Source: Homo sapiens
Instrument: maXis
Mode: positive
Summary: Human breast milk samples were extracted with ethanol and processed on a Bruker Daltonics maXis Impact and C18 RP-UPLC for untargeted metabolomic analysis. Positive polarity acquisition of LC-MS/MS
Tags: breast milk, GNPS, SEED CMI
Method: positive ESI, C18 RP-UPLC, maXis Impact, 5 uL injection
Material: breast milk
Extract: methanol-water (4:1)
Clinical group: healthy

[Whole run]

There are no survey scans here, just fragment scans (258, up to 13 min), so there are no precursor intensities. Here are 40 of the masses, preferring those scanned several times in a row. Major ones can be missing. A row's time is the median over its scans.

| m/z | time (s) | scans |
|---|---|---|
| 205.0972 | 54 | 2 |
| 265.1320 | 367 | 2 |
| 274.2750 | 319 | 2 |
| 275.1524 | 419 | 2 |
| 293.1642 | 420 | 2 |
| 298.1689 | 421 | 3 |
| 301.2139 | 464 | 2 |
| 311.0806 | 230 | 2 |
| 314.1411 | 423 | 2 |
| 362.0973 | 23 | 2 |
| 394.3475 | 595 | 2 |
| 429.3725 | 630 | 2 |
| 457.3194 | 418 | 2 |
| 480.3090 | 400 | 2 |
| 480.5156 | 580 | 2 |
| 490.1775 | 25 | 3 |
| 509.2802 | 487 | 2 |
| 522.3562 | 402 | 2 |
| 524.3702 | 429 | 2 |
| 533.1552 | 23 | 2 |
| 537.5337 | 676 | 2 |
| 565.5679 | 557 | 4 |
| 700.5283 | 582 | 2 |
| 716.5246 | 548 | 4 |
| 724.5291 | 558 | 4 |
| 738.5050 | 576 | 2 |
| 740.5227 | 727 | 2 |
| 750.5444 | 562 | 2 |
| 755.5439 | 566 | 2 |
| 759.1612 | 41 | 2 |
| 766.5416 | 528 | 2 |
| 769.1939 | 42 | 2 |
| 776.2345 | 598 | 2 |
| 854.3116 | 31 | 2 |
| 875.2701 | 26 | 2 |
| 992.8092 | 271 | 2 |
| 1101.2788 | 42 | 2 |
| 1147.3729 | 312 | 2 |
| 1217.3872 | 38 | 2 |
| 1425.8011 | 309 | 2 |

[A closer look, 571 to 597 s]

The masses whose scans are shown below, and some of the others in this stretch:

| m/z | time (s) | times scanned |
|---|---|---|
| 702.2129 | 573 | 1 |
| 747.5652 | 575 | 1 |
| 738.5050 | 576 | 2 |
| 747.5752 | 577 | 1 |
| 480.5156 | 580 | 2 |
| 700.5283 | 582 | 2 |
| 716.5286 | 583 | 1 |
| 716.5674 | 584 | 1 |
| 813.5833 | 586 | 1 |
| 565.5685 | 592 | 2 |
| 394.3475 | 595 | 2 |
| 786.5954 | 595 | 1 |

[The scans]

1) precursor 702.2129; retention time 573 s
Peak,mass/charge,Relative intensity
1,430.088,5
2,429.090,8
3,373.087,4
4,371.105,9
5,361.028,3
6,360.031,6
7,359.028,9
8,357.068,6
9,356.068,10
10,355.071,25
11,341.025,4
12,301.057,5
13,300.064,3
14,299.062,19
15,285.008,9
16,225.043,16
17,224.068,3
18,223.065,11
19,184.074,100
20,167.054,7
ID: Reads as siloxane background ion. Estimated probability 0.95.

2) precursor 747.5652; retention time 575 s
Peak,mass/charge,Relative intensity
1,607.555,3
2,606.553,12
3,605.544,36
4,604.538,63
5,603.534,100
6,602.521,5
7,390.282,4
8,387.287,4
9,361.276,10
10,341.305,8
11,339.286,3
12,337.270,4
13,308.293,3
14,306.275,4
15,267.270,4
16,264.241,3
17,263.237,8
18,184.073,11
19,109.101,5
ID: Tentative composition C40H80N2O8P+. This scan alone may not settle the call. Estimated probability 0.69.

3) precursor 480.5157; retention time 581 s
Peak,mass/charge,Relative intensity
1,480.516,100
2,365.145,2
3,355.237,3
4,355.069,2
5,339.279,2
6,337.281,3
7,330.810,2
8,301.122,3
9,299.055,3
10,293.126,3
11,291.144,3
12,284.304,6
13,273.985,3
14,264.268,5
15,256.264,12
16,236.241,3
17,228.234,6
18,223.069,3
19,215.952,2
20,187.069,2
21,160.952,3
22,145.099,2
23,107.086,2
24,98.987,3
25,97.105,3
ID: Tentative composition C32H66NO+. This scan alone may not settle the call.

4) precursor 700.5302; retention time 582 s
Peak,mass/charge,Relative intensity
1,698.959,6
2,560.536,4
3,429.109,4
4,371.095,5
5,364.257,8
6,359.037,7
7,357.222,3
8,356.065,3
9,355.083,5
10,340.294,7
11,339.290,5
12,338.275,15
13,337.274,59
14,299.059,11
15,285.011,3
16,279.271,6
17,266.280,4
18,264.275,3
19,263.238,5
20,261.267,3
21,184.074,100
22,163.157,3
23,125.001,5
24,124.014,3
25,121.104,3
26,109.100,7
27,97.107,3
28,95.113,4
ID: Composition C39H75NO7P+; not identified further. Estimated probability 0.98. Class: Glycerophospholipids. This scan alone may not settle the call.

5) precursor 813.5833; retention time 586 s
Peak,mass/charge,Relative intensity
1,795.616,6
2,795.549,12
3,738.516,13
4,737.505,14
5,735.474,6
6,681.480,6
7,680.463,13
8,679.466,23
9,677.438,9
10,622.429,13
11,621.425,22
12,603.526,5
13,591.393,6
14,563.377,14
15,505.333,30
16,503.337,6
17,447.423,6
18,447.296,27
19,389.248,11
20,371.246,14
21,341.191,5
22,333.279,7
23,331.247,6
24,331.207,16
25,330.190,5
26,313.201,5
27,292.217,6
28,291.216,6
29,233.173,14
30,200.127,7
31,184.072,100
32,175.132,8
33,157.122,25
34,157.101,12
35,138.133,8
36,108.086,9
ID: Fragments with one fitting formula: 157.122 C9H17O2+, 157.101 C12H13+. No formula scored well. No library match.

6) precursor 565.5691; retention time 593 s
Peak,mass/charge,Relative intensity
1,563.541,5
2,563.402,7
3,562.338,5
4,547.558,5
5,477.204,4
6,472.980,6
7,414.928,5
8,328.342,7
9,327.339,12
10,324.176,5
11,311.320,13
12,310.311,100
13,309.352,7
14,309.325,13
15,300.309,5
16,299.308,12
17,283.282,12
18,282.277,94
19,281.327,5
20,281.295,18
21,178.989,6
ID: Likely N-[2-(hexadecanoylamino)ethyl]octadecanamide, CCCCCCCCCCCCCCCCCC(=O)NCCNC(=O)CCCCCCCCCCCCCCC or a close isomer (C36H72N2O2, [M+H]+). Estimated probability 0.74. Class: Fatty Acyls. This scan alone may not settle the call.

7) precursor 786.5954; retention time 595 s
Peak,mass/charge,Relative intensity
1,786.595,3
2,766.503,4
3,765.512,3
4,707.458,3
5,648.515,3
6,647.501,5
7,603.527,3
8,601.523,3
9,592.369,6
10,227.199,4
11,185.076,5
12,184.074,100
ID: Tentative composition C44H85NO8P+. Estimated probability 0.89. Class: Glycerophospholipids.

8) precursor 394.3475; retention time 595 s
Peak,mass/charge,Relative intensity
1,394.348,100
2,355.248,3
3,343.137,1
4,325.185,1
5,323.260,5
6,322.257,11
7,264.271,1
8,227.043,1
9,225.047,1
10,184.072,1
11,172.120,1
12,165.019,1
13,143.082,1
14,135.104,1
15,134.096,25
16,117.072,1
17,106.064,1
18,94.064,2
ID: Likely DODPA, CC(C)(C)CC(C)(C)c1ccc(Nc2ccc(C(C)(C)CC(C)(C)C)cc2)cc1 or a close isomer (C28H43N, [M+H]+). Estimated probability 0.76. Class: Benzene and substituted derivatives. This scan alone may not settle the call.
Candidates for C28H43N [M+H]+, with the chance of each: DODPA, CC(C)(C)CC(C)(C)c1ccc(Nc2ccc(C(C)(C)CC(C)(C)C)cc2)cc1 0.43 | CCCCCC(C)(C)c1ccc(Nc2ccc(C(C)(C)CCCCC)cc2)cc1 0.12 | CCC(C)(C)C(C)(C)c1ccc(Nc2ccc(C(C)(C)C(C)(C)CC)cc2)cc1 0.04 | CCCC(C)C(C)(C)c1ccc(Nc2ccc(C(C)(C)C(C)CCC)cc2)cc1 0.03 | other 0.38

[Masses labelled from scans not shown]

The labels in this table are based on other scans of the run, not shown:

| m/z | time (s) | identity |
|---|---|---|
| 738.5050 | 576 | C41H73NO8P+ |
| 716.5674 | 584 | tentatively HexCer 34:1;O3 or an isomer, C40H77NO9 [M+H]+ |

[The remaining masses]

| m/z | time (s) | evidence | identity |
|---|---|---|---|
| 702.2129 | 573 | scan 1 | probably a siloxane background ion |
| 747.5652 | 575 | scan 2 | tentatively C40H80N2O8P+ |
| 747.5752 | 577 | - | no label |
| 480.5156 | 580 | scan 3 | tentatively C32H66NO+ |
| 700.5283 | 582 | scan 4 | probably C39H75NO7P+ |
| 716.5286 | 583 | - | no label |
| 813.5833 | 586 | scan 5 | no label |
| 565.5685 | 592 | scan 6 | likely N-[2-(hexadecanoylamino)ethyl]octadecanamide or an isomer, C36H72N2O2 [M+H]+, usually a lab contaminant |
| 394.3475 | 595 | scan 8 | likely DODPA or an isomer, C28H43N [M+H]+, usually a lab contaminant |
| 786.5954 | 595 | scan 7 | tentatively C44H85NO8P+ |